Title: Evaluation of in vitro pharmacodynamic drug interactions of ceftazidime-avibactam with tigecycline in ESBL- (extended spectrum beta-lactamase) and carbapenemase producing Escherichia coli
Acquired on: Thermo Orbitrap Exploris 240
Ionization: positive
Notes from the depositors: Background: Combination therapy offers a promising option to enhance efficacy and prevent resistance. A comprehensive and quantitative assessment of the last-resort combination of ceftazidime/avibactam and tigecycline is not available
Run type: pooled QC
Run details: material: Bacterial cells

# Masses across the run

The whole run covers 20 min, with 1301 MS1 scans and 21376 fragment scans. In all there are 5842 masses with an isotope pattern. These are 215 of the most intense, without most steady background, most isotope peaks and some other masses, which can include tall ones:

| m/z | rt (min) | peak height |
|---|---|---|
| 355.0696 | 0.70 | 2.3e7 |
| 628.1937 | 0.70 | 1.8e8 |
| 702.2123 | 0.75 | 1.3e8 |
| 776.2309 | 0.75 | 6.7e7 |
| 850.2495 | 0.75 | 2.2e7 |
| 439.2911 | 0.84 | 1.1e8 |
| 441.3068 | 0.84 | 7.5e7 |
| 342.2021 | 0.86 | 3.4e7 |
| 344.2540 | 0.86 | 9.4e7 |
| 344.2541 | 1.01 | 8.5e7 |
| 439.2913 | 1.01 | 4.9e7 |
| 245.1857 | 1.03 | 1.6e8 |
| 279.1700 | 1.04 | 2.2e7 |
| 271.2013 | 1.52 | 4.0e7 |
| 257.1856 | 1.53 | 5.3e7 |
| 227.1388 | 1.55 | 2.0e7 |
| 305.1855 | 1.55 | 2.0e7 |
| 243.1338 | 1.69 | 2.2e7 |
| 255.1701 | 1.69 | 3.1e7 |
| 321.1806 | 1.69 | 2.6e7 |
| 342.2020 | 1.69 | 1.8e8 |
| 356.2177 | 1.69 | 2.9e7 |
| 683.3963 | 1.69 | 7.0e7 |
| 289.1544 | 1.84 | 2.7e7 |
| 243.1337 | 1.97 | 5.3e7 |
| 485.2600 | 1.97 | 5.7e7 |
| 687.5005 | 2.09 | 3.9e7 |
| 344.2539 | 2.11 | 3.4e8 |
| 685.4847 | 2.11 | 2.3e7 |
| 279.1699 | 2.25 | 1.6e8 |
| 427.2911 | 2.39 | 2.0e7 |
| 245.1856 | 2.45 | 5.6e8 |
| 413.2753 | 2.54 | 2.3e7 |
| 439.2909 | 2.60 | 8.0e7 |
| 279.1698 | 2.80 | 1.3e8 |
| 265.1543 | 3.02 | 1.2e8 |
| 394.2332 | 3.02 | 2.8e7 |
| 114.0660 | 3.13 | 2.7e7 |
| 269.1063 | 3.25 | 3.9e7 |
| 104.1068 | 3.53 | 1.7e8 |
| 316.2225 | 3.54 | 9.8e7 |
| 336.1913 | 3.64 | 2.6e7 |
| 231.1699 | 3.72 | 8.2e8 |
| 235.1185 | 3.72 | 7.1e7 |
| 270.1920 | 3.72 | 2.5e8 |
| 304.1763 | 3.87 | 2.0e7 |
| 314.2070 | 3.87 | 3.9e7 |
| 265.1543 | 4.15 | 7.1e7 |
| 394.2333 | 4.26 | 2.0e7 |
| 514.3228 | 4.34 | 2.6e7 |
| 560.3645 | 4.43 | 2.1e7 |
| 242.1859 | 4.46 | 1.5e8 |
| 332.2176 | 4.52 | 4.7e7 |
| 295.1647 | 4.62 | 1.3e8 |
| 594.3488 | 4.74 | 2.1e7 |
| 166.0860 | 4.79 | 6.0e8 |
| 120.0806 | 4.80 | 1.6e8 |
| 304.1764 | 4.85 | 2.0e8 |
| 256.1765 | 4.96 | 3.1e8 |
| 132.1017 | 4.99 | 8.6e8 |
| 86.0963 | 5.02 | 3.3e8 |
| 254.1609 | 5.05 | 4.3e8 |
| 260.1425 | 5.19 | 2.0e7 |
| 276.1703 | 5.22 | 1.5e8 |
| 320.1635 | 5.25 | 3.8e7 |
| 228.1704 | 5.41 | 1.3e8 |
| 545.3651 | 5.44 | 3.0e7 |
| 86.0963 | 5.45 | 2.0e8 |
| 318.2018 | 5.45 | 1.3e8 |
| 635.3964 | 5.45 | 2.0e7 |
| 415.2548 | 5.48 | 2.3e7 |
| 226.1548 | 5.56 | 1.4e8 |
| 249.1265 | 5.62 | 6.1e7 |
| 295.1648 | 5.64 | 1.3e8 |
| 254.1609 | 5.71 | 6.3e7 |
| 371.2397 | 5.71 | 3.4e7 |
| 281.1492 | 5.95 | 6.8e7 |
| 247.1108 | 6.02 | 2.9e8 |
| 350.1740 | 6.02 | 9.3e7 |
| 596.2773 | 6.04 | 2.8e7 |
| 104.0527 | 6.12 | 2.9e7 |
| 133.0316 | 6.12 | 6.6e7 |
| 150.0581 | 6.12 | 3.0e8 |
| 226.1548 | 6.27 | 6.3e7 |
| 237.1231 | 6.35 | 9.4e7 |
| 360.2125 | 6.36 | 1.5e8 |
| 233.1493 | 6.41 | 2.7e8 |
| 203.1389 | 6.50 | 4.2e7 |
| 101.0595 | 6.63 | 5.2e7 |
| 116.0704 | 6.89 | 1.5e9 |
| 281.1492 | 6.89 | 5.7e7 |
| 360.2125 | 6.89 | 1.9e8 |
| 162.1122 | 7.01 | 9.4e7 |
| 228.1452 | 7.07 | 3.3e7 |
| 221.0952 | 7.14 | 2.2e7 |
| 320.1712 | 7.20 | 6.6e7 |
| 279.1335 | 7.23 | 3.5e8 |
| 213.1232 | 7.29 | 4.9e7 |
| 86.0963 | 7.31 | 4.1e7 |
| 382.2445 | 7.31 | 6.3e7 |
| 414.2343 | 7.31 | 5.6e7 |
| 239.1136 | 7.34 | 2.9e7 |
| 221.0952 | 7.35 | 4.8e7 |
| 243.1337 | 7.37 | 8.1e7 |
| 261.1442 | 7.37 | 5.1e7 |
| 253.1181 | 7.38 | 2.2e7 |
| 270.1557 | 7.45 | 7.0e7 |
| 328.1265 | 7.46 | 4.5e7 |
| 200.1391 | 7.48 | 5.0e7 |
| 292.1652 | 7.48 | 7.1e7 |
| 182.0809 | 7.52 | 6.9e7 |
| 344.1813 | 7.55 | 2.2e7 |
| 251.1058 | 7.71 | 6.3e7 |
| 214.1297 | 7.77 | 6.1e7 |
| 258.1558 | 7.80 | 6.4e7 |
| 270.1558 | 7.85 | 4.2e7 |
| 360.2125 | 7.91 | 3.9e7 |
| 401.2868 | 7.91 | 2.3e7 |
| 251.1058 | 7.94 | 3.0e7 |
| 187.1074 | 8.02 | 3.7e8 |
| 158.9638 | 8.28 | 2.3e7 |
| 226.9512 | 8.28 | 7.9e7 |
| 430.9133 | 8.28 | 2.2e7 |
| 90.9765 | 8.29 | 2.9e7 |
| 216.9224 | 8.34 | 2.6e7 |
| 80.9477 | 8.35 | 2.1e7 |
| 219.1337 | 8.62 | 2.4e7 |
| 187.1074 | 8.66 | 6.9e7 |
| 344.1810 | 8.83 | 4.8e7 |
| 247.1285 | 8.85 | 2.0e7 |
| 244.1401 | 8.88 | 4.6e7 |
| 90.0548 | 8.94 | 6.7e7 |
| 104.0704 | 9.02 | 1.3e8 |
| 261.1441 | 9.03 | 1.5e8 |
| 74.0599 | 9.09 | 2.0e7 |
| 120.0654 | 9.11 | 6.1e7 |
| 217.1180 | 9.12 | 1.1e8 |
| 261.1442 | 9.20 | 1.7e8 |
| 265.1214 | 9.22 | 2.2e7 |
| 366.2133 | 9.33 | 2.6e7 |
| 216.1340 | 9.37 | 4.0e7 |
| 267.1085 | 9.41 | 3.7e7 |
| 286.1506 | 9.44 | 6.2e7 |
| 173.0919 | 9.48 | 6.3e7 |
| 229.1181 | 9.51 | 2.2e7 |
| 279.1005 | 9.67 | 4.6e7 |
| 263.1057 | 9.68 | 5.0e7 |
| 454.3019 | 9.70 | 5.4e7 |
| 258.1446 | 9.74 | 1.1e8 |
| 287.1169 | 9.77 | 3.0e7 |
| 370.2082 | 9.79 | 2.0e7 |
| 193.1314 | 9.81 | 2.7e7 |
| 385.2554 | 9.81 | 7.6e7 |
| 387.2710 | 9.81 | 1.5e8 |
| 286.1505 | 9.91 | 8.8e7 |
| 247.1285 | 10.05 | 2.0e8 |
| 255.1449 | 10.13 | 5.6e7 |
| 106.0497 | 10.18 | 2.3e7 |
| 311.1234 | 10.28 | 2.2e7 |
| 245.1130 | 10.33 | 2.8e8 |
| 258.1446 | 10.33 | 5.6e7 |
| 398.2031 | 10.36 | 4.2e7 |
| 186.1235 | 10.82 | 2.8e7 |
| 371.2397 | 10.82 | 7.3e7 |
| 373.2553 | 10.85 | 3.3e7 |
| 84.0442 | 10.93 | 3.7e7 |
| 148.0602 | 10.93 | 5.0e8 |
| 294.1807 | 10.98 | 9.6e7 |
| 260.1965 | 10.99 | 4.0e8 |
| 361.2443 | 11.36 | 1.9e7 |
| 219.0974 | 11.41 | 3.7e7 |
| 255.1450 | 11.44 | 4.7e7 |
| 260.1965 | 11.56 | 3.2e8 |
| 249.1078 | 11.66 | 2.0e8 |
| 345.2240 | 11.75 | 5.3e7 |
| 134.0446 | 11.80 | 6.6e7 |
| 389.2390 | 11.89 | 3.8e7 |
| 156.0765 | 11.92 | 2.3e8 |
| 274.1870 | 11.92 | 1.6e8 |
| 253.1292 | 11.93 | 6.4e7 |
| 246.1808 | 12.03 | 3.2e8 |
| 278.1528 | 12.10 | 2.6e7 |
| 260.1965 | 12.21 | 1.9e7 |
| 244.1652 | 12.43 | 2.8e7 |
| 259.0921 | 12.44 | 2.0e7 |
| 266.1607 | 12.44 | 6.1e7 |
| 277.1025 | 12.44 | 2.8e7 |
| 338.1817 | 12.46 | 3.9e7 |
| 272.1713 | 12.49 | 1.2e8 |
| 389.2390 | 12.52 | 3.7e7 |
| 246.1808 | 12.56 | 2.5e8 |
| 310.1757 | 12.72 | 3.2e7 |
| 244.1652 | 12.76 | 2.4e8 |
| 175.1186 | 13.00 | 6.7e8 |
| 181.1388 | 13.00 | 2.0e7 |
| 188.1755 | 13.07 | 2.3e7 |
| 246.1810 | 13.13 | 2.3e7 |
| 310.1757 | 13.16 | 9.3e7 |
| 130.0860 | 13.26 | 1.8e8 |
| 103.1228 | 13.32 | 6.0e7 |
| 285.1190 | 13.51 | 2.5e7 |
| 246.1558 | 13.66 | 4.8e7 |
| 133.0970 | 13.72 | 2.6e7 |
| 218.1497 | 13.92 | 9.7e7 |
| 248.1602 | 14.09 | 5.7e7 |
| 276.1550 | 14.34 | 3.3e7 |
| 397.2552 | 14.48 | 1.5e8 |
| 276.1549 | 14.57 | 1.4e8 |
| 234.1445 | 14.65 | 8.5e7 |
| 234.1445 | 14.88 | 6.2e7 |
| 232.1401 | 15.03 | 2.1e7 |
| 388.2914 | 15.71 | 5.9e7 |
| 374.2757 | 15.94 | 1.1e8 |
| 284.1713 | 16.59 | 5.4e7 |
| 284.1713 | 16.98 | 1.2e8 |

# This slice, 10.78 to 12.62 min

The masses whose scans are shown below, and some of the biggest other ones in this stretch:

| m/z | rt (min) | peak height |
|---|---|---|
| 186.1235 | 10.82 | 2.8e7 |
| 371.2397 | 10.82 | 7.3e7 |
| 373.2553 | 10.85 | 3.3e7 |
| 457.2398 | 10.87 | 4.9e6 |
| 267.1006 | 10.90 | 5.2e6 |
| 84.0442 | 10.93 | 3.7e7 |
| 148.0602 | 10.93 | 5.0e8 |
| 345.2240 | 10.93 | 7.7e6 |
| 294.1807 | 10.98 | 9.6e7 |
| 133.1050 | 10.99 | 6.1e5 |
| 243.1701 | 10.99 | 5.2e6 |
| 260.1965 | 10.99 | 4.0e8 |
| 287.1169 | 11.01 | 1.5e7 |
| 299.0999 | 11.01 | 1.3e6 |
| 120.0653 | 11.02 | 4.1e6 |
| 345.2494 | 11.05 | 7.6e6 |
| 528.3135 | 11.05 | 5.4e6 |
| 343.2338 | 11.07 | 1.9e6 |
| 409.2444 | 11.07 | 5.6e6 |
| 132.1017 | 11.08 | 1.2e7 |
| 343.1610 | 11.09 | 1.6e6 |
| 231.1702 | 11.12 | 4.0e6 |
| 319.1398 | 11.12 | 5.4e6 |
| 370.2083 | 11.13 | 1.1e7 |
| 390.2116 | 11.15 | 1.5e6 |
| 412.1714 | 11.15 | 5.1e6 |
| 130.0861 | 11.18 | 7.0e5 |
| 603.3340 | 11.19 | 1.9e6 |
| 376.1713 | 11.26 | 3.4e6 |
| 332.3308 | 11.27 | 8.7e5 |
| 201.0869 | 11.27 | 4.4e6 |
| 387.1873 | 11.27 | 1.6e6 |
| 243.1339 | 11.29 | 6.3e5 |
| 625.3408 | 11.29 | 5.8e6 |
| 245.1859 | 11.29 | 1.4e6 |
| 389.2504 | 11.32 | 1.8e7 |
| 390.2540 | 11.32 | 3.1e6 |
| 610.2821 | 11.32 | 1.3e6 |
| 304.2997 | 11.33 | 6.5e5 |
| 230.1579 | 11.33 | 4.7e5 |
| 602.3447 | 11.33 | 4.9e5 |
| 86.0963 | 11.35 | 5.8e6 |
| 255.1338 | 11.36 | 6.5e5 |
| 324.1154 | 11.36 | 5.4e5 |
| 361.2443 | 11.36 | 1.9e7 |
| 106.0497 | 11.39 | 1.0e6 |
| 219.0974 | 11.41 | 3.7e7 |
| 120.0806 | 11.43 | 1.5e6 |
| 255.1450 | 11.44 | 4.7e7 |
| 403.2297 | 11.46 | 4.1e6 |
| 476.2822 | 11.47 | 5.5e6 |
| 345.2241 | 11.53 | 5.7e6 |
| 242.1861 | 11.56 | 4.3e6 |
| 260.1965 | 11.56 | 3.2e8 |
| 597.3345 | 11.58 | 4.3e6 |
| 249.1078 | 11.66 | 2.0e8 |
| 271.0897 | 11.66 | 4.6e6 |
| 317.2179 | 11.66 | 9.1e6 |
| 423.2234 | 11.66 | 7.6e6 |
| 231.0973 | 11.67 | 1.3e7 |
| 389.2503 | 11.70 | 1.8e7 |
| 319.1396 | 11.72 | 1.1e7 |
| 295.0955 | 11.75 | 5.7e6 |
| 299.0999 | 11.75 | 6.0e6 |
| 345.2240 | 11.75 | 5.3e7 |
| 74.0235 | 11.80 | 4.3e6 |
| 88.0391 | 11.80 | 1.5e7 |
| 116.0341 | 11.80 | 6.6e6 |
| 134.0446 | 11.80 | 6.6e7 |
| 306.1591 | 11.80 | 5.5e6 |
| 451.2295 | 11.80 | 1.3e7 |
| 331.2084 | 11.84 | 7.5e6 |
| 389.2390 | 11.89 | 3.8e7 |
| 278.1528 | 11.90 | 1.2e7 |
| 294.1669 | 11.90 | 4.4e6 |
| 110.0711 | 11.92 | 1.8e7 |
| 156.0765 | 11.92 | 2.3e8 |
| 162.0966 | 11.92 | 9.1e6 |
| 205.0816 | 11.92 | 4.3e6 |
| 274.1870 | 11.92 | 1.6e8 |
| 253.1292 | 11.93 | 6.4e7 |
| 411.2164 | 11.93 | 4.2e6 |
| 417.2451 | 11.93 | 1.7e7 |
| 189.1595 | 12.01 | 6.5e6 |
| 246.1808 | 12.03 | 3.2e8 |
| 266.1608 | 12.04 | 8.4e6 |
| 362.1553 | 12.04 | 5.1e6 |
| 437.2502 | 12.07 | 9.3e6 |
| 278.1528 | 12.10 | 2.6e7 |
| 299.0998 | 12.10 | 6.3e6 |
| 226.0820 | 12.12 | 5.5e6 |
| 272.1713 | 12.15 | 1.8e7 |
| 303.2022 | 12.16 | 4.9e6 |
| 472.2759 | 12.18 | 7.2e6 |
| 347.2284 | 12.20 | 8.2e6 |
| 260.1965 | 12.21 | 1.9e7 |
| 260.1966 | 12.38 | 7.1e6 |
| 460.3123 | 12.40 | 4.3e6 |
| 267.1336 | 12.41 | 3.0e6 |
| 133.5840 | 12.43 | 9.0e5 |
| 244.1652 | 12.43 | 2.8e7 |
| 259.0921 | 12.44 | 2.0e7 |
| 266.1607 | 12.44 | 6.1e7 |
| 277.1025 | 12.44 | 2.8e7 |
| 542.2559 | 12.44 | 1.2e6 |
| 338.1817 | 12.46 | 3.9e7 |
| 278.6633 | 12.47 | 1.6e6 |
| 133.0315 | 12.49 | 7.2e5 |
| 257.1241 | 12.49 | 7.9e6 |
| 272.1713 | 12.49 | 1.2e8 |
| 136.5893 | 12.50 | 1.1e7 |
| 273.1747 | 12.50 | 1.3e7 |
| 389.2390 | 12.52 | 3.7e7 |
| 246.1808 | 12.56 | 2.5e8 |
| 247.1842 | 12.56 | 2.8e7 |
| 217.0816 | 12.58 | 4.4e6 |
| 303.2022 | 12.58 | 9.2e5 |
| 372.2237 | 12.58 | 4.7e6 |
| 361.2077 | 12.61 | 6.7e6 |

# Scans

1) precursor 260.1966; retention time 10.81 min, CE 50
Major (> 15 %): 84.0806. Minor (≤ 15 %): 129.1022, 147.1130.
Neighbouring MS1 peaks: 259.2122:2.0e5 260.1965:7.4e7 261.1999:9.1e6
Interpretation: C12H25N3O3, seen as [M+H]+. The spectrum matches H-Lys-Leu-OH, CC(C)CC(NC(=O)C(N)CCCCN)C(=O)O (MSI level 2). No standard was run, so an isomer is possible.
Peak formulas, by exact mass: m/z 84.0806 C5H10N+; m/z 129.1022 C6H13N2O+; m/z 147.1130 C6H15N2O2+

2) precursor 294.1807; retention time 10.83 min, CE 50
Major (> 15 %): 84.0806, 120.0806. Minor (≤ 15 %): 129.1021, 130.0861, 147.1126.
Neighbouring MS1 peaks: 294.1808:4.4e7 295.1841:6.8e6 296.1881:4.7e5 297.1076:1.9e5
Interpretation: Likely phenylalanyllysine, NCCCCC(NC(=O)C(N)Cc1ccccc1)C(=O)O or a close isomer (C15H23N3O3, [M+H]+).
Peak formulas, by exact mass: m/z 84.0806 C5H10N+; m/z 120.0806 C8H10N+; m/z 129.1021 C6H13N2O+; m/z 130.0861 C6H12NO2+; m/z 147.1126 C6H15N2O2+

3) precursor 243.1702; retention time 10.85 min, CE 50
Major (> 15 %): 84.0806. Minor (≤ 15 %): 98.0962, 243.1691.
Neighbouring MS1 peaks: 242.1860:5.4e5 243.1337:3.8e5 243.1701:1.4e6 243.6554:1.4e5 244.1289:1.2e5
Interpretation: Comes out with scan 1, and the two masses fit one molecule, C12H25N3O3, as [M+H]+ there and [M+H-NH3]+ here. That would make the ion C12H23N2O3+.
Peak formulas, by exact mass: m/z 84.0806 C5H10N+; m/z 98.0962 C6H12N+; m/z 243.1691 C12H23N2O3+ precursor

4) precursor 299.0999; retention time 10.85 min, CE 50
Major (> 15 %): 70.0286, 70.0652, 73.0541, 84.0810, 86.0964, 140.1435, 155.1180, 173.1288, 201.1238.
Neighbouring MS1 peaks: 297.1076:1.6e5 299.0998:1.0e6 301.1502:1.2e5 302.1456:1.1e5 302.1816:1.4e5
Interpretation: C9H20N2O7P+; most likely C9H19N2O7P as [M+H]+. No structure assigned. Likely class: Carboxylic acids and derivatives.
Structure candidates for C9H19N2O7P [M+H]+, most likely first: CCC(C)C(NC(=O)C(N)COP(=O)(O)O)C(=O)O (in silico) 0.08; CC(C)CC(NC(=O)C(N)COP(=O)(O)O)C(=O)O (in silico) 0.04; other 0.88
Peak formulas, by exact mass: m/z 70.0286 C3H4NO+; m/z 70.0652 C4H8N+; m/z 84.0810 C5H10N+; m/z 86.0964 C5H12N+; m/z 140.1435 C9H18N+; m/z 155.1180 C8H15N2O+; m/z 173.1288 C8H17N2O2+; m/z 201.1238 C9H17N2O3+ (loss of H3PO4)

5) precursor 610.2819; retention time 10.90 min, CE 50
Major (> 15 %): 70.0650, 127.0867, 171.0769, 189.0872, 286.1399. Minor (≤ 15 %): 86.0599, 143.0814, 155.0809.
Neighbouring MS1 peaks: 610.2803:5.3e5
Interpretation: [M+H]+ of C26H39N7O10; a weak lead is NCC(=O)N1CCCC1C(=O)N1CC(O)CC1C(=O)NCC(=O)N1CCCC1C(=O)N1CC(O)CC1C(=O)NCC(=O)O or something close to it.
Peak formulas, by exact mass: m/z 70.0650 C4H8N+; m/z 86.0599 C4H8NO+; m/z 127.0867 C6H11N2O+; m/z 143.0814 C6H11N2O2+; m/z 155.0809 C7H11N2O2+; m/z 171.0769 C7H11N2O3+

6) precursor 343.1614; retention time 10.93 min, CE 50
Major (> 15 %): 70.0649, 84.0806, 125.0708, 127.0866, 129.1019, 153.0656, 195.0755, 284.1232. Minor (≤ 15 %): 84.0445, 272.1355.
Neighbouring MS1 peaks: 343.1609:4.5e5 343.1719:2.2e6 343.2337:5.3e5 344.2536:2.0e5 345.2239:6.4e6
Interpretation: C14H23N4O6+; most likely C14H22N4O6 as [M+H]+. No structure assigned. This scan alone may not settle the call. The spectrum may be mixed.
Structure candidates for C14H22N4O6 [M+H]+, most likely first: NCC(=O)N1CCCC1C(=O)NCC(=O)N1CC(O)CC1C(=O)O 0.08; NCC(=O)N1CCCC1C(=O)N1CC(O)CC1C(=O)NCC(=O)O (in silico) 0.06; other 0.86
Peak formulas, by exact mass: m/z 70.0649 C4H8N+; m/z 84.0445 C4H6NO+; m/z 84.0806 C5H10N+; m/z 125.0708 C6H9N2O+; m/z 127.0866 C6H11N2O+; m/z 129.1019 C6H13N2O+; m/z 153.0656 C7H9N2O2+; m/z 195.0755 C9H11N2O3+; m/z 272.1355 C12H20N2O5+•; m/z 284.1232 C12H18N3O5+ (loss of C2H5NO)

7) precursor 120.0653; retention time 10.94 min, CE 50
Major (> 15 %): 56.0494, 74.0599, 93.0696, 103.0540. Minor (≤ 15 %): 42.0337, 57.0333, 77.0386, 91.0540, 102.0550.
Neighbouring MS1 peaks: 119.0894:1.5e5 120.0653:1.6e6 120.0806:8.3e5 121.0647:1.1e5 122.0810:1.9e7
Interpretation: The ion is C4H10NO3+.
Peak formulas, by exact mass: m/z 42.0337 C2H4N+ (loss of C2H6O3); m/z 56.0494 C3H6N+ (loss of CH2O2 + H2O); m/z 57.0333 C3H5O+ (loss of CH5NO2); m/z 74.0599 C3H8NO+ (loss of CH2O2); m/z 102.0550 C4H8NO2+ (loss of H2O)

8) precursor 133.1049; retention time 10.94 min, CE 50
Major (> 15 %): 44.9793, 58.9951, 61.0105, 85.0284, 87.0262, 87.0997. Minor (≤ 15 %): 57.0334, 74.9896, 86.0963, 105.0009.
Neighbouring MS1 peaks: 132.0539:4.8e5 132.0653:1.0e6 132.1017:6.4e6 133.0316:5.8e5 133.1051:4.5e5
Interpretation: Precursor loses CH2O2 to 87.0997. No confident formula. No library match. The spectrum may be mixed.

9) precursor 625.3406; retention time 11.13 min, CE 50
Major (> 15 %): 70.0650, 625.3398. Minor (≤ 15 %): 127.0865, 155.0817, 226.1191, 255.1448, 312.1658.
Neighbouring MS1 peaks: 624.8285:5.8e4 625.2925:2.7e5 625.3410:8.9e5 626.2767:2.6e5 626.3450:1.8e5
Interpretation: The ion is C26H45N10O8+.
Peak formulas, by exact mass: m/z 70.0650 C4H8N+; m/z 127.0865 C6H11N2O+; m/z 155.0817 C7H11N2O2+; m/z 226.1191 C10H16N3O3+; m/z 255.1448 C11H19N4O3+; m/z 625.3398 C26H45N10O8+ precursor

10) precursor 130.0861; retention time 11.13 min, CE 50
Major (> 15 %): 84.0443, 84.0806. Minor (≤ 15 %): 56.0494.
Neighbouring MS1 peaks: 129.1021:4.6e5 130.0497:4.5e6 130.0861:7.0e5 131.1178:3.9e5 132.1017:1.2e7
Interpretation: C6H12NO2+; most likely C6H11NO2 as [M+H]+. No structure assigned.
Structure candidates for C6H11NO2 [M+H]+, most likely first: Pipecolic acid, O=C(O)C1CCCCN1 0.32; other 0.68
Peak formulas, by exact mass: m/z 56.0494 C3H6N+ (loss of C3H6O2); m/z 84.0443 C4H6NO+ (loss of C2H6O); m/z 84.0806 C5H10N+ (loss of CH2O2)

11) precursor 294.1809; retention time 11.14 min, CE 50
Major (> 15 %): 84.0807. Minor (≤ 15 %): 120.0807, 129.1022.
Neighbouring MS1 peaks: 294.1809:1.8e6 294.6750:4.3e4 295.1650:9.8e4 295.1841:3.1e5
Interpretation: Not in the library, but it fragments like a known compound (NCCCCC(NC(=O)Cc1ccccc1)C(=O)O) offset by +29.0265 = +CH3N. That gives C15H23N3O3 ([M+H]+). The link is tentative.
Peak formulas, by exact mass: m/z 84.0807 C5H10N+; m/z 120.0807 C8H10N+; m/z 129.1022 C6H13N2O+

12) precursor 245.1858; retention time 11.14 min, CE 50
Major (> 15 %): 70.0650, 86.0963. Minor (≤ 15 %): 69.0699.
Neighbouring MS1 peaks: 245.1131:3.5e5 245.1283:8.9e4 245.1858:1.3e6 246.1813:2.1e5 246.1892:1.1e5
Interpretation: C12H25N2O3+; most likely C12H24N2O3 as [M+H]+. No structure assigned. Likely class: Carboxylic acids and derivatives.
Peak formulas, by exact mass: m/z 69.0699 C5H9+; m/z 70.0650 C4H8N+; m/z 86.0963 C5H12N+

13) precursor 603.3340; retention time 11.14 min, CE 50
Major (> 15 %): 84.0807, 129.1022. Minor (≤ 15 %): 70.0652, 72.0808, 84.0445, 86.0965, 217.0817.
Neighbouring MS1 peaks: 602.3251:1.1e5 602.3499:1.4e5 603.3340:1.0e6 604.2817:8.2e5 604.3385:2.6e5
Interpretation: The ion is C26H47N6O10+.
Peak formulas, by exact mass: m/z 70.0652 C4H8N+; m/z 72.0808 C4H10N+; m/z 84.0445 C4H6NO+; m/z 84.0807 C5H10N+; m/z 86.0965 C5H12N+; m/z 129.1022 C6H13N2O+; m/z 217.0817 C8H13N2O5+

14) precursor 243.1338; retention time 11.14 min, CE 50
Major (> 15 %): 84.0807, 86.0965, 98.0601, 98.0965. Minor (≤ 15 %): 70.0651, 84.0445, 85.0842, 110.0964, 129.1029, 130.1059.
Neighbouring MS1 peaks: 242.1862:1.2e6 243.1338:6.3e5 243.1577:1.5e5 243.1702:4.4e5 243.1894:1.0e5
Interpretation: The ion is C11H19N2O4+. Possibly formed in the source.
Peak formulas, by exact mass: m/z 70.0651 C4H8N+; m/z 84.0445 C4H6NO+; m/z 84.0807 C5H10N+; m/z 86.0965 C5H12N+; m/z 98.0601 C5H8NO+; m/z 98.0965 C6H12N+; m/z 110.0964 C7H12N+; m/z 129.1029 C6H13N2O+

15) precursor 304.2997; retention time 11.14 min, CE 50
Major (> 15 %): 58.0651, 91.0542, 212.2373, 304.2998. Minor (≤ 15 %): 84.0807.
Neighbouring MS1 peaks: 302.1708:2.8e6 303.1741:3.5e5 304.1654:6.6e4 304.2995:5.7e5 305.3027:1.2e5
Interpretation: Benzododecinium, CCCCCCCCCCCC[N+](C)(C)Cc1ccccc1 or a close isomer (C21H38N, [M]+).
Peak formulas, by exact mass: m/z 58.0651 C3H8N+; m/z 84.0807 C5H10N+; m/z 91.0542 C7H7+; m/z 212.2373 C14H30N+ (loss of C7H8); m/z 304.2998 C21H38N+ precursor

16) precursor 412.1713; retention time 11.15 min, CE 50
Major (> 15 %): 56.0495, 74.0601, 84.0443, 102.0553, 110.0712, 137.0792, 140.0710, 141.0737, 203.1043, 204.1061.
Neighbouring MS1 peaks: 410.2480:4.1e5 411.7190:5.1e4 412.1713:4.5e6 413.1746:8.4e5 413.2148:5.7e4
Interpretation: C18H26N3O8+; most likely C18H25N3O8 as [M+H]+. No structure assigned.
Structure candidates for C18H25N3O8 [M+H]+, most likely first: Thr-Glu-Tyr, CC(O)C(N)C(=O)NC(CCC(=O)O)C(=O)NC(Cc1ccc(O)cc1)C(=O)O 0.50; Glu-Thr-Tyr, CC(O)C(NC(=O)C(N)CCC(=O)O)C(=O)NC(Cc1ccc(O)cc1)C(=O)O 0.03; other 0.47
Peak formulas, by exact mass: m/z 56.0495 C3H6N+; m/z 74.0601 C3H8NO+; m/z 84.0443 C4H6NO+; m/z 102.0553 C4H8NO2+; m/z 110.0712 C5H8N3+; m/z 140.0710 C7H10NO2+; m/z 203.1043 C11H13N3O+•

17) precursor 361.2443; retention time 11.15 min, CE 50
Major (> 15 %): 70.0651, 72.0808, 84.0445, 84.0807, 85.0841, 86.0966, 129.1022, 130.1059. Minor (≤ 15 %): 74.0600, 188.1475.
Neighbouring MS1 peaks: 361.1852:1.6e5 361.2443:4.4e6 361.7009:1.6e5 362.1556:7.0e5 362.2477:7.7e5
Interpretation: C16H33N4O5+; most likely C16H32N4O5 as [M+H]+. No structure assigned.
Peak formulas, by exact mass: m/z 70.0651 C4H8N+; m/z 72.0808 C4H10N+; m/z 74.0600 C3H8NO+; m/z 84.0445 C4H6NO+; m/z 84.0807 C5H10N+; m/z 86.0966 C5H12N+; m/z 129.1022 C6H13N2O+

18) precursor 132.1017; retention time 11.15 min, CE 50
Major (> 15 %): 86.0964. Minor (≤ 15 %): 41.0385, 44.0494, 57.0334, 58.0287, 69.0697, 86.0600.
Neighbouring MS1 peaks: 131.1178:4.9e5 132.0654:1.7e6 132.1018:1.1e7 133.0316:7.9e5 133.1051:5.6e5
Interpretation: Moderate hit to Leucine, CC(C)CC(N)C(=O)O; C6H13NO2 as [M+H]+. The formula is firmer than the structure. The spectrum does not separate it from Norleucine (CCCCC(N)C(=O)O).
Peak formulas, by exact mass: m/z 41.0385 C3H5+ (loss of C3H9NO2); m/z 44.0494 C2H6N+ (loss of C4H8O2); m/z 69.0697 C5H9+ (loss of CH5NO2); m/z 86.0964 C5H12N+ (loss of CH2O2)

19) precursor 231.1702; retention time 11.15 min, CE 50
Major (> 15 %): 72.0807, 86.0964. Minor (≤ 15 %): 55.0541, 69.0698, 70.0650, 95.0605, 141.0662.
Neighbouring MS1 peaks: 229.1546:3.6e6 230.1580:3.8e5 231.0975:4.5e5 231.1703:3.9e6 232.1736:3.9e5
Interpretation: C11H23N2O3+; most likely C11H22N2O3 as [M+H]+. No structure assigned.
Peak formulas, by exact mass: m/z 55.0541 C4H7+; m/z 69.0698 C5H9+; m/z 70.0650 C4H8N+; m/z 72.0807 C4H10N+; m/z 86.0964 C5H12N+; m/z 95.0605 C5H7N2+

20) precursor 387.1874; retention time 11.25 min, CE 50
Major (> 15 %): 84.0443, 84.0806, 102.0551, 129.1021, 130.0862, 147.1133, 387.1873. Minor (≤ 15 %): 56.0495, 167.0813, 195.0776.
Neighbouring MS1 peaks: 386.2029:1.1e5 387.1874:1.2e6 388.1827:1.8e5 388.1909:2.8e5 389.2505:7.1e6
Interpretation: C16H27N4O7+; most likely C16H28N4O8 as [M+H-H2O]+. No structure assigned.
Structure candidates, most likely first: NCCCCC(NC(=O)C1CCC(=O)N1)C(=O)NC(CCC(=O)O)C(=O)O as [M+H]+ (in silico) 0.07; PyroGlu-Glu-Lys, NCCCCC(NC(=O)C(CCC(=O)O)NC(=O)C1CCC(=O)N1)C(=O)O as [M+H]+ 0.04; Glu-Lys-Glu, NCCCCC(NC(=O)C(N)CCC(=O)O)C(=O)NC(CCC(=O)O)C(=O)O as [M+H-H2O]+ 0.03; other 0.86
Peak formulas, by exact mass: m/z 56.0495 C3H6N+; m/z 84.0443 C4H6NO+; m/z 84.0806 C5H10N+; m/z 102.0551 C4H8NO2+; m/z 129.1021 C6H13N2O+; m/z 130.0862 C6H12NO2+; m/z 147.1133 C6H15N2O2+; m/z 167.0813 C8H11N2O2+; m/z 387.1873 C16H27N4O7+ precursor

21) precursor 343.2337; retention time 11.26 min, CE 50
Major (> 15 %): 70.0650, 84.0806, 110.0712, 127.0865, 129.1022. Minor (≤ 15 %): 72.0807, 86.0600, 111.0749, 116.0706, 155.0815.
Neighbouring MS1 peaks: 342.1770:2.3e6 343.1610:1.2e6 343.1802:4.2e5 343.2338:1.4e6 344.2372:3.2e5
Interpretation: C16H31N4O4+; most likely C16H30N4O4 as [M+H]+. No structure assigned.
Structure candidates for C16H30N4O4 [M+H]+, most likely first: Lys-Val-Pro, CC(C)C(NC(=O)C(N)CCCCN)C(=O)N1CCCC1C(=O)O 0.38; Val-Lys-Pro, CC(C)C(N)C(=O)NC(CCCCN)C(=O)N1CCCC1C(=O)O 0.03; other 0.59
Peak formulas, by exact mass: m/z 70.0650 C4H8N+; m/z 72.0807 C4H10N+; m/z 84.0806 C5H10N+; m/z 86.0600 C4H8NO+; m/z 110.0712 C5H8N3+; m/z 116.0706 C5H10NO2+; m/z 127.0865 C6H11N2O+; m/z 129.1022 C6H13N2O+; m/z 155.0815 C7H11N2O2+

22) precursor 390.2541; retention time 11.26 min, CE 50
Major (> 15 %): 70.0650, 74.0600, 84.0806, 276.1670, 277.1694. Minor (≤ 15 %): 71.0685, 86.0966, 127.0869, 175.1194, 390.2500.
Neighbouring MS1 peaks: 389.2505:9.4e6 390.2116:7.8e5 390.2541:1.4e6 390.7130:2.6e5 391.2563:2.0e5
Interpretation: C16H33N6O5+; most likely C16H32N6O5 as [M+H]+. No structure assigned. The selected precursor is its M+1 isotope peak.

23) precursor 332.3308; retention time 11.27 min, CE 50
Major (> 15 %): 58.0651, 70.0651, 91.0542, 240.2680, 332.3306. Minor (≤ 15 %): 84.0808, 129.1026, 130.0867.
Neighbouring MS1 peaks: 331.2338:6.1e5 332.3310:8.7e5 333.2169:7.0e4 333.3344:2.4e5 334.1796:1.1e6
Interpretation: The ion is C23H42N+.
Peak formulas, by exact mass: m/z 58.0651 C3H8N+; m/z 70.0651 C4H8N+; m/z 84.0808 C5H10N+; m/z 91.0542 C7H7+; m/z 240.2680 C16H34N+ (loss of C7H8); m/z 332.3306 C23H42N+ precursor

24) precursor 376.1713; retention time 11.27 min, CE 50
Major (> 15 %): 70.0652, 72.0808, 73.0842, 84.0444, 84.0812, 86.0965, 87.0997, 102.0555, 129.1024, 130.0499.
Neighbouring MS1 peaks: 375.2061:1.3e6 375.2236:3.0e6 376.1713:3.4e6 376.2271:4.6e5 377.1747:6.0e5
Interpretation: C15H26N3O8+; most likely C15H25N3O8 as [M+H]+. No structure assigned.
Structure candidates for C15H25N3O8 [M+H]+, most likely first: Val-Glu-Glu, CC(C)C(N)C(=O)NC(CCC(=O)O)C(=O)NC(CCC(=O)O)C(=O)O 0.19; other 0.81
Peak formulas, by exact mass: m/z 70.0652 C4H8N+; m/z 72.0808 C4H10N+; m/z 84.0444 C4H6NO+; m/z 84.0812 C5H10N+; m/z 86.0965 C5H12N+; m/z 102.0555 C4H8NO2+; m/z 129.1024 C6H13N2O+; m/z 130.0499 C5H8NO3+

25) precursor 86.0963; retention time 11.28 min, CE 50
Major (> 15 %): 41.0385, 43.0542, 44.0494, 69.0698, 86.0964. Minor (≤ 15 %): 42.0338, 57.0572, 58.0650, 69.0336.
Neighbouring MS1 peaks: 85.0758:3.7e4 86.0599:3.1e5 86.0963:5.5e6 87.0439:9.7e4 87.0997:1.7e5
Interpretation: The ion is C5H12N+.
Peak formulas, by exact mass: m/z 41.0385 C3H5+ (loss of C2H7N); m/z 42.0338 C2H4N+ (loss of C3H8); m/z 43.0542 C3H7+ (loss of C2H5N); m/z 44.0494 C2H6N+ (loss of C3H6); m/z 58.0650 C3H8N+ (loss of C2H4); m/z 69.0698 C5H9+ (loss of NH3); m/z 86.0964 C5H12N+ precursor

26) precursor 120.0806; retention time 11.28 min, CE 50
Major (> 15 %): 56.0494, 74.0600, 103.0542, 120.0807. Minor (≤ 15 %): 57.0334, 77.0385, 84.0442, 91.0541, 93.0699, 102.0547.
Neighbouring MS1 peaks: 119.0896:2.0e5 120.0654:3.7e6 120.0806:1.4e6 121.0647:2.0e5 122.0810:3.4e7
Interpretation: The ion is C8H10N+. Possibly formed in the source.
Peak formulas, by exact mass: m/z 56.0494 C3H6N+ (loss of C5H4); m/z 77.0385 C6H5+ (loss of C2H5N); m/z 91.0541 C7H7+ (loss of CH3N); m/z 93.0699 C7H9+ (loss of HCN); m/z 103.0542 C8H7+ (loss of NH3); m/z 120.0807 C8H10N+ precursor

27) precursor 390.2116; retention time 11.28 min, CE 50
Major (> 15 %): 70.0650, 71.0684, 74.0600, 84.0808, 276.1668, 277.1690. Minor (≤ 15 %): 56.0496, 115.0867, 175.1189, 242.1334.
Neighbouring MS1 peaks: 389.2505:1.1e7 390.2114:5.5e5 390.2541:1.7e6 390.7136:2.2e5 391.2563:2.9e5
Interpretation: By mass alone: 115.0867 C5H11N2O+, 84.0808 C5H10N+, 74.0600 C3H8NO+, 70.0650 C4H8N+, 56.0496 C3H6N+. No confident formula. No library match. The spectrum may be mixed.

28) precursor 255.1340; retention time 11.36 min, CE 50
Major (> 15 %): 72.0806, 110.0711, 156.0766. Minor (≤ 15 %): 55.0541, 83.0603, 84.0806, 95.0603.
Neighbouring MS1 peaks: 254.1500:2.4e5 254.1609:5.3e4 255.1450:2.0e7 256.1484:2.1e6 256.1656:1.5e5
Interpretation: By mass alone: 110.0711 C5H8N3+, 95.0603 C5H7N2+, 83.0603 C4H7N2+, 72.0806 C4H10N+, 55.0541 C4H7+. No confident formula. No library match. The spectrum may be mixed.

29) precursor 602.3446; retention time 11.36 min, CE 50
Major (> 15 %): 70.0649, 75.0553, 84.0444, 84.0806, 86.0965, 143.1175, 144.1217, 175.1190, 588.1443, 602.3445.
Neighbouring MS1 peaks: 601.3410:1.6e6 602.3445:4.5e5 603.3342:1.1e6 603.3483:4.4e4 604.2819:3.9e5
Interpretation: C24H45N10O8+; most likely C24H44N10O8 as [M+H]+. No structure assigned. Likely class: Polypeptides. The selected precursor is its M+1 isotope peak.

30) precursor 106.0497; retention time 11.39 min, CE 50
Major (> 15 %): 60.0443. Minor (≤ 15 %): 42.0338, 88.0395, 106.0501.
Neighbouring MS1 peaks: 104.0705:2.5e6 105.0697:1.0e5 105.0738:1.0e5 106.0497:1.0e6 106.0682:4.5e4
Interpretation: Likely SERINE, NC(CO)C(=O)O (C3H7NO3, [M+H]+). Likely class: Carboxylic acids and derivatives.
Structure candidates for C3H7NO3 [M+H]+, most likely first: SERINE, NC(CO)C(=O)O 0.72; other 0.28
Peak formulas, by exact mass: m/z 42.0338 C2H4N+ (loss of CH2O2 + H2O); m/z 60.0443 C2H6NO+ (loss of CH2O2); m/z 88.0395 C3H6NO2+ (loss of H2O); m/z 106.0501 C3H8NO3+ precursor

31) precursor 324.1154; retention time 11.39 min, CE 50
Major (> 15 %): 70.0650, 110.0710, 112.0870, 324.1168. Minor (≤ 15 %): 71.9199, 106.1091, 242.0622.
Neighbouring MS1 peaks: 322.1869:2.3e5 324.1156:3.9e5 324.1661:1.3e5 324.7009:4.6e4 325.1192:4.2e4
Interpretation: By mass alone: 112.0870 C5H10N3+, 110.0710 C5H8N3+, 70.0650 C4H8N+. No confident formula. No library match.

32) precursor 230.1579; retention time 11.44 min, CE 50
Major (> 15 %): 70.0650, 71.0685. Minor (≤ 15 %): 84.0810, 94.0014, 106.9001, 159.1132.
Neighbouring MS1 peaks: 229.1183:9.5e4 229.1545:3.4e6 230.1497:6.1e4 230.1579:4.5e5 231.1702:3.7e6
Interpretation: C11H21N2O3+; most likely C11H20N2O3 as [M+H]+. No structure assigned. The selected precursor is its M+1 isotope peak.

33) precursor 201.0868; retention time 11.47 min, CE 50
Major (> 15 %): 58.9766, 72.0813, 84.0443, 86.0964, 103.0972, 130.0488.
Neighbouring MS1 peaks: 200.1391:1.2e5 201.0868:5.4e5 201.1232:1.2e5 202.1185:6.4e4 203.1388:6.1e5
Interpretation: The ion is C8H13N2O4+. Likely class: Carboxylic acids and derivatives.
Structure candidates, most likely first: Alanine glutamate, CC(N)C(=O)NC(CCC(=O)O)C(=O)O as [M+H-H2O]+ 0.23; 2-amino-5-oxo-5-(prop-2-enoylamino)pentanoic acid, C=CC(=O)NC(=O)CCC(N)C(=O)O as [M+H]+ 0.12; CC(N)C(=O)N1C(=O)CCC1C(=O)O as [M+H]+ 0.05; 5-amino-5-oxo-2-(prop-2-enoylamino)pentanoic acid, C=CC(=O)NC(CCC(N)=O)C(=O)O as [M+H]+ 0.03; other 0.57
Peak formulas, by exact mass: m/z 72.0813 C4H10N+; m/z 84.0443 C4H6NO+; m/z 86.0964 C5H12N+; m/z 130.0488 C5H8NO3+ (loss of C3H5NO)

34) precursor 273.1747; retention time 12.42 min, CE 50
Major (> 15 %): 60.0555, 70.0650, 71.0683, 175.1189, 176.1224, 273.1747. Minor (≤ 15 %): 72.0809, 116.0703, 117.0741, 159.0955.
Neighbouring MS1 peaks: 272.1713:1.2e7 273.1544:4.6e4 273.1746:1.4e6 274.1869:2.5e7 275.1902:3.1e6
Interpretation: C11H22N5O3+; most likely C11H21N5O3 as [M+H]+. No structure assigned. Likely class: Carboxylic acids and derivatives. The selected precursor is its M+1 isotope peak.

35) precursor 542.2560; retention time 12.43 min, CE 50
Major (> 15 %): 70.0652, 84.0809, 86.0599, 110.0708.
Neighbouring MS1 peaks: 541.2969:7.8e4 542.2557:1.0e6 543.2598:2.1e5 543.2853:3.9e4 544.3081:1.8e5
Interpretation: Ion formula probably C22H36N7O9+. This spectrum alone may not be enough to confirm it.
Peak formulas, by exact mass: m/z 70.0652 C4H8N+; m/z 84.0809 C5H10N+; m/z 86.0599 C4H8NO+; m/z 110.0708 C5H8N3+

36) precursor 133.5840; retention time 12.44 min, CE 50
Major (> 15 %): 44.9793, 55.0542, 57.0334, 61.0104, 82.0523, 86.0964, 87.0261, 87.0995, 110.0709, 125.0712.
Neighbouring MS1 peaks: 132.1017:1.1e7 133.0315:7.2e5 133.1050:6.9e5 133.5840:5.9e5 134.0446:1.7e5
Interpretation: No confident formula. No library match. The spectrum may be mixed.

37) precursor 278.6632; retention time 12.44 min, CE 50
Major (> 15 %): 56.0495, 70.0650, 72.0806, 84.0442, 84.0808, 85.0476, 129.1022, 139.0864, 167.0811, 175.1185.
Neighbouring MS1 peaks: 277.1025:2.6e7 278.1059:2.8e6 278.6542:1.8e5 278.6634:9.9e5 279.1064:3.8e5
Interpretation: By mass alone: 72.0806 C4H10N+, 70.0650 C4H8N+, 56.0495 C3H6N+. No confident formula. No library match.

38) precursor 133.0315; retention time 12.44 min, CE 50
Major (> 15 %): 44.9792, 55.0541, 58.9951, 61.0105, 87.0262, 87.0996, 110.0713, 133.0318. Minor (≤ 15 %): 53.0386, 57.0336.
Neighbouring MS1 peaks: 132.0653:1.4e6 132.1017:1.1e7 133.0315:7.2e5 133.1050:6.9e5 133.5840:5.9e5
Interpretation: Precursor loses CH2O2 to 87.0262. By mass alone: 57.0336 C3H5O+, 55.0541 C4H7+, 53.0386 C4H5+. No confident formula. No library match. The spectrum may be mixed.

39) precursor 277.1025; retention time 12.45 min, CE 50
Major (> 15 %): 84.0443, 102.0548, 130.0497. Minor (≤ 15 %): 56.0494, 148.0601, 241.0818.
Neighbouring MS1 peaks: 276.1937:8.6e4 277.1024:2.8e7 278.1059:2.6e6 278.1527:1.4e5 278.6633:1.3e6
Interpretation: [M+H]+ of C10H16N2O7; a weak lead is Glu-glu, NC(CCC(=O)O)C(=O)NC(CCC(=O)O)C(=O)O or something close to it. Likely class: Carboxylic acids and derivatives.
Peak formulas, by exact mass: m/z 56.0494 C3H6N+; m/z 84.0443 C4H6NO+; m/z 102.0548 C4H8NO2+; m/z 130.0497 C5H8NO3+; m/z 148.0601 C5H10NO4+; m/z 241.0818 C10H13N2O5+ (loss of 2 H2O)

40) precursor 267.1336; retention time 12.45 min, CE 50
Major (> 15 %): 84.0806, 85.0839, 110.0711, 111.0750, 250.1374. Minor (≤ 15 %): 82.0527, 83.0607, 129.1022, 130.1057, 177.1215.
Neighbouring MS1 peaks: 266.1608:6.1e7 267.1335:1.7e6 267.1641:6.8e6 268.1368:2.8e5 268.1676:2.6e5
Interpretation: By mass alone: 129.1022 C6H13N2O+, 110.0711 C5H8N3+, 84.0806 C5H10N+, 83.0607 C4H7N2+. No confident formula. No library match. The spectrum may be mixed.

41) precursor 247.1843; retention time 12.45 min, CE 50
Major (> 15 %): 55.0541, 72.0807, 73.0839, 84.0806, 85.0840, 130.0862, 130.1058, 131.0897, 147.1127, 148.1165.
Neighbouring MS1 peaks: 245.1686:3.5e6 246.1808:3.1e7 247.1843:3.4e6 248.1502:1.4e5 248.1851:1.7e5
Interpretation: C11H24N3O3+; most likely C11H23N3O3 as [M+H]+. No structure assigned. The selected precursor is its M+1 isotope peak.

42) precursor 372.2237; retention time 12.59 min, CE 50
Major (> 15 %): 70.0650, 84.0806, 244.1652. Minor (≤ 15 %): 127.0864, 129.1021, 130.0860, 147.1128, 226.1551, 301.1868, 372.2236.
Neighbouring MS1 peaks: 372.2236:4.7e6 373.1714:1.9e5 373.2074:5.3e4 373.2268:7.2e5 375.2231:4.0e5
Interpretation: C16H30N5O5+; most likely C16H29N5O5 as [M+H]+. No structure assigned.
Structure candidates for C16H29N5O5 [M+H]+, most likely first: CC(N)C(=O)NCC(=O)N1CCCC1C(=O)NC(CCCCN)C(=O)O (in silico) 0.23; other 0.77
Peak formulas, by exact mass: m/z 70.0650 C4H8N+; m/z 84.0806 C5H10N+; m/z 127.0864 C6H11N2O+; m/z 129.1021 C6H13N2O+; m/z 130.0860 C6H12NO2+; m/z 147.1128 C6H15N2O2+; m/z 226.1551 C11H20N3O2+; m/z 244.1652 C11H22N3O3+; m/z 301.1868 C13H25N4O4+ (loss of C3H5NO); m/z 372.2236 C16H30N5O5+ precursor

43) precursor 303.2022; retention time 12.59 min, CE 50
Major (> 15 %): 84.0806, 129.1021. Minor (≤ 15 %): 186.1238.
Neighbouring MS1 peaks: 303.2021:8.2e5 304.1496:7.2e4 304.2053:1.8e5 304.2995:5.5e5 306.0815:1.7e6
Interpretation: C13H27N4O4+; most likely C13H26N4O4 as [M+H]+. No structure assigned.
Structure candidates for C13H26N4O4 [M+H]+, most likely first: Lys-Val-Gly, CC(C)C(NC(=O)C(N)CCCCN)C(=O)NCC(=O)O 0.10; glycylvalyllysine, CC(C)C(NC(=O)CN)C(=O)NC(CCCCN)C(=O)O 0.09; other 0.81
Peak formulas, by exact mass: m/z 84.0806 C5H10N+; m/z 129.1021 C6H13N2O+; m/z 186.1238 C8H16N3O2+

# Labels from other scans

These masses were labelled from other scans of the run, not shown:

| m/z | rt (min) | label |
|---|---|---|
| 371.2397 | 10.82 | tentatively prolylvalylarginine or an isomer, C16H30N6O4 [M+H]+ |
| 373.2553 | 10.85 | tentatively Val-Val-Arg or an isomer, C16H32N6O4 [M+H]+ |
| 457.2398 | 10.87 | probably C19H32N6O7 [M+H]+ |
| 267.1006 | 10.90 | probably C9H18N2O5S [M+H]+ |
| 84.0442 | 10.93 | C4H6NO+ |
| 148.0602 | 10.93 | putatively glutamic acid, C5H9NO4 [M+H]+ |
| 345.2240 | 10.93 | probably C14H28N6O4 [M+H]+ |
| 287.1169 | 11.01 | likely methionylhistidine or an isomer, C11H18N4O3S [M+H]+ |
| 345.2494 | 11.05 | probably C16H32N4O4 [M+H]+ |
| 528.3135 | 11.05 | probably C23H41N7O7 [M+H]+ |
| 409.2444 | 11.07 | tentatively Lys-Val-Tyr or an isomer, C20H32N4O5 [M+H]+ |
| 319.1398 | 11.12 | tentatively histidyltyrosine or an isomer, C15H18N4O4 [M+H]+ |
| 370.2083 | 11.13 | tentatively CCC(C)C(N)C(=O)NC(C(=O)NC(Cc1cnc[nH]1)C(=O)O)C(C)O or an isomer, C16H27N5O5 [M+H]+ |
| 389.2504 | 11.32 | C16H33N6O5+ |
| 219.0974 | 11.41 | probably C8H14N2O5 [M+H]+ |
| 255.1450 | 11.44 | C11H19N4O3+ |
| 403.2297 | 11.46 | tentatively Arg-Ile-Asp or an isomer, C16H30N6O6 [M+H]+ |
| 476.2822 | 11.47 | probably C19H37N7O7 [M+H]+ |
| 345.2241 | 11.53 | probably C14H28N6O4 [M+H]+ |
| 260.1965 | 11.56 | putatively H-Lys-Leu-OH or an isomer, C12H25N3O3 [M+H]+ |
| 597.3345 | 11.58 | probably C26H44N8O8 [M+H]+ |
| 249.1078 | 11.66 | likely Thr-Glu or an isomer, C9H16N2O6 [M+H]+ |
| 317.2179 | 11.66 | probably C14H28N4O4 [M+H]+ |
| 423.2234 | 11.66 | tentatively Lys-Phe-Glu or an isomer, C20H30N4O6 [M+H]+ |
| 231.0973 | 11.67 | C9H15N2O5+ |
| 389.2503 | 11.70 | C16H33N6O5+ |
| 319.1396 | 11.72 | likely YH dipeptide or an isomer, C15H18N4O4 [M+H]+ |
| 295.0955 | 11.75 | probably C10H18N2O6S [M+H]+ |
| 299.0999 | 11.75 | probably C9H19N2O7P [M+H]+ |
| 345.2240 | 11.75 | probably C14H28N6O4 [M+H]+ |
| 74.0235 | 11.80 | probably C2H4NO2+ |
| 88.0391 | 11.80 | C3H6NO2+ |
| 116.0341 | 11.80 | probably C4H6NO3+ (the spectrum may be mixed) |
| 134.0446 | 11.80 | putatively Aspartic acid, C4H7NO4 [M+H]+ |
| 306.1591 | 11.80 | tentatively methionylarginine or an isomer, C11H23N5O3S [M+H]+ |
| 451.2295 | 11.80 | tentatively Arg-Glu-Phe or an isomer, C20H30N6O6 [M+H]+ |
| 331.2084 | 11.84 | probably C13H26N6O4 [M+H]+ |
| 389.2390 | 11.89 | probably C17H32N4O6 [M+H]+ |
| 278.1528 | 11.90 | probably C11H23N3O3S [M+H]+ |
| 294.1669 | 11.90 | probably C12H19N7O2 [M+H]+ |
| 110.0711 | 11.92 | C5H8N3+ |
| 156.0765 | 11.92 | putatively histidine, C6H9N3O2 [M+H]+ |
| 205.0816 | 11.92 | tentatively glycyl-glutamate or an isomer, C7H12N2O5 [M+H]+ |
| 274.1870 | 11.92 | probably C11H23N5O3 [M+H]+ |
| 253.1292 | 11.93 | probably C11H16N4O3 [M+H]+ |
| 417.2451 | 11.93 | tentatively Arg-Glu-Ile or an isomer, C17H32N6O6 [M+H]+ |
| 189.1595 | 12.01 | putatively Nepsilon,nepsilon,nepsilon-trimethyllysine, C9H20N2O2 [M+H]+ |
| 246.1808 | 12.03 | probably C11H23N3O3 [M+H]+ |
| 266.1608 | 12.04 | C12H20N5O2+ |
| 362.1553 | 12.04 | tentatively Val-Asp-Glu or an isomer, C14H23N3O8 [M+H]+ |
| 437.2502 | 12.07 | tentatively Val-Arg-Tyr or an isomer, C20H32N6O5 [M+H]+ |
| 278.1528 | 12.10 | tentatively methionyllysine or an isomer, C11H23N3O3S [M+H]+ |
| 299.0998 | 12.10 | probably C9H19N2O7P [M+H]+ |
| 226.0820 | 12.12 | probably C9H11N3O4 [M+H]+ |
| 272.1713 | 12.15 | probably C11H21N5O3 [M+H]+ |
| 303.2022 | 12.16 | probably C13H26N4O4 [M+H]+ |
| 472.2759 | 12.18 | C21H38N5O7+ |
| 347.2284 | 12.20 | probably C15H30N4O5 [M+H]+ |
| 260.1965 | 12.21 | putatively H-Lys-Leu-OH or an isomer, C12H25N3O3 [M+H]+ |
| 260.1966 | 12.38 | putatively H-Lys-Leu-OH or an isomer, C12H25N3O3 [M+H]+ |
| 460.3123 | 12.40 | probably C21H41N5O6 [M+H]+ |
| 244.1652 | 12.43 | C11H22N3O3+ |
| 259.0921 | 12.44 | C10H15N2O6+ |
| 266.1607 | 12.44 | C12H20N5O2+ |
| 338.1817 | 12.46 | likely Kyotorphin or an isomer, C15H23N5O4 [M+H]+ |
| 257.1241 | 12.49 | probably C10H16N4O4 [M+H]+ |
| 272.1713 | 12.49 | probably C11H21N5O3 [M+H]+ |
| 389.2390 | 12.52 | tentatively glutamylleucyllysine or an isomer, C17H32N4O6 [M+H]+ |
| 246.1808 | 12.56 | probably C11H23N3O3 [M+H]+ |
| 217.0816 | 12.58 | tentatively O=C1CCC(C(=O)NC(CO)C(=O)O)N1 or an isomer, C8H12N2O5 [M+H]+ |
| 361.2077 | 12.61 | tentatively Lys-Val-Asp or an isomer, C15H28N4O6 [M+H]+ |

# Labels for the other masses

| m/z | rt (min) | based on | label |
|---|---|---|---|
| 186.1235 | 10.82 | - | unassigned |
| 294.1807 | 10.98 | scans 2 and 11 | likely phenylalanyllysine or an isomer, C15H23N3O3 [M+H]+ |
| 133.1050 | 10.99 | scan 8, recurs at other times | unassigned (perhaps background, or a peak's tail) |
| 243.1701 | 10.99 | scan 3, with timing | probably [M+H-NH3]+ of the molecule that gives 260.1965 (putatively H-Lys-Leu-OH or an isomer) |
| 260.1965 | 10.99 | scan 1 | putatively H-Lys-Leu-OH or an isomer, C12H25N3O3 [M+H]+ |
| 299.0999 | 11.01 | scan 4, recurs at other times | probably C9H19N2O7P [M+H]+ (perhaps background, or a peak's tail) |
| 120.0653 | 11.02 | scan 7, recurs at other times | C4H10NO3+ (perhaps background, or a peak's tail) |
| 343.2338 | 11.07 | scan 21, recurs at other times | probably C16H30N4O4 [M+H]+ (perhaps background, or a peak's tail) |
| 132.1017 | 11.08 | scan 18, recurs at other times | tentatively Leucine or an isomer, C6H13NO2 [M+H]+ (perhaps background, or a peak's tail) |
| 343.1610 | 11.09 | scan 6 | probably C14H22N4O6 [M+H]+ (the spectrum may be mixed) |
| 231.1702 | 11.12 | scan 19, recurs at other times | probably C11H22N2O3 [M+H]+ (perhaps background, or a peak's tail) |
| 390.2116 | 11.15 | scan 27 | unassigned |
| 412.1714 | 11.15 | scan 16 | probably C18H25N3O8 [M+H]+ |
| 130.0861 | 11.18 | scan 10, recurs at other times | probably C6H11NO2 [M+H]+ (perhaps background, or a peak's tail) |
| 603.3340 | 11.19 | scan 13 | C26H47N6O10+ |
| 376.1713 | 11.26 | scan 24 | probably C15H25N3O8 [M+H]+ |
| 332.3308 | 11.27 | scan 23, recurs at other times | C23H42N+ (perhaps background, or a peak's tail) |
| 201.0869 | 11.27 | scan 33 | C8H13N2O4+ |
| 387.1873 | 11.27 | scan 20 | probably C16H28N4O8 [M+H-H2O]+ |
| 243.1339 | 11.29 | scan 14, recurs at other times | C11H19N2O4+ (perhaps background, or a peak's tail) |
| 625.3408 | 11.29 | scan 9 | C26H45N10O8+ |
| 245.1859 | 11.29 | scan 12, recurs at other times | probably C12H24N2O3 [M+H]+ (perhaps background, or a peak's tail) |
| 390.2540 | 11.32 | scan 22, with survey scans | probably an isotope peak of 389.2504 |
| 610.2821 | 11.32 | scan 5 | tentatively NCC(=O)N1CCCC1C(=O)N1CC(O)CC1C(=O)NCC(=O)N1CCCC1C(=O)N1CC(O)CC1C(=O)NCC(=O)O or an isomer, C26H39N7O10 [M+H]+ |
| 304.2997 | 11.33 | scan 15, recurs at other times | Benzododecinium or an isomer, C21H38N [M]+, usually a lab contaminant (perhaps background, or a peak's tail) |
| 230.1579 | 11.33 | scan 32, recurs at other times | perhaps an isotope peak of C11H21N2O3+ (perhaps background, or a peak's tail) |
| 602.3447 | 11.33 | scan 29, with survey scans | probably an isotope peak of 601.3409 |
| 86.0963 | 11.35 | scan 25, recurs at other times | C5H12N+ (perhaps background, or a peak's tail) |
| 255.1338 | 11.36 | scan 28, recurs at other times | unassigned (perhaps background, or a peak's tail) |
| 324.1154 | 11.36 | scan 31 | unassigned |
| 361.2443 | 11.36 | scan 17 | probably C16H32N4O5 [M+H]+ |
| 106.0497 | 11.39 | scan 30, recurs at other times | likely SERINE, C3H7NO3 [M+H]+ (perhaps background, or a peak's tail) |
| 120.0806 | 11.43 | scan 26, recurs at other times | C8H10N+ (perhaps background, or a peak's tail) |
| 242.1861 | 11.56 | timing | probably [M+H-H2O]+ of the molecule that gives 260.1965 (putatively H-Lys-Leu-OH or an isomer) |
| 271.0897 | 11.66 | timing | probably [M+Na]+ of the molecule that gives 249.1078 (likely Thr-Glu or an isomer) |
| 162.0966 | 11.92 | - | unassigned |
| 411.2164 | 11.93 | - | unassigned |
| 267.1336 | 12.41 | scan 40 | unassigned |
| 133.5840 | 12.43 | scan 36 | unassigned |
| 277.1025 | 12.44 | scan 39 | tentatively Glu-glu or an isomer, C10H16N2O7 [M+H]+ |
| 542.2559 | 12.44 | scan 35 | tentatively C22H36N7O9+ |
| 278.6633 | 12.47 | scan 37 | unassigned |
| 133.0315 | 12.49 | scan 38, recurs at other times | unassigned (perhaps background, or a peak's tail) |
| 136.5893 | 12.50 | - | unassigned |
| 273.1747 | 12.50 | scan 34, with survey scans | probably an isotope peak of 272.1713 |
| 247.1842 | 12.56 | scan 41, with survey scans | probably an isotope peak of 246.1808 |
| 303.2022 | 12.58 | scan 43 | probably C13H26N4O4 [M+H]+ |
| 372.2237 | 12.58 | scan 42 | probably C16H29N5O5 [M+H]+ |

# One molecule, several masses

- At 10.99 min, 2 masses probably come from one molecule, putatively H-Lys-Leu-OH or an isomer (C12H25N3O3): 260.1965 [M+H]+ and 243.1701 [M+H-NH3]+.
- At 11.56 min, 2 masses probably come from one molecule, putatively H-Lys-Leu-OH or an isomer (C12H25N3O3): 260.1965 [M+H]+ and 242.1861 [M+H-H2O]+.
- At 11.66 min, 2 masses probably come from one molecule, likely Thr-Glu or an isomer (C9H16N2O6): 249.1078 [M+H]+ and 271.0897 [M+Na]+.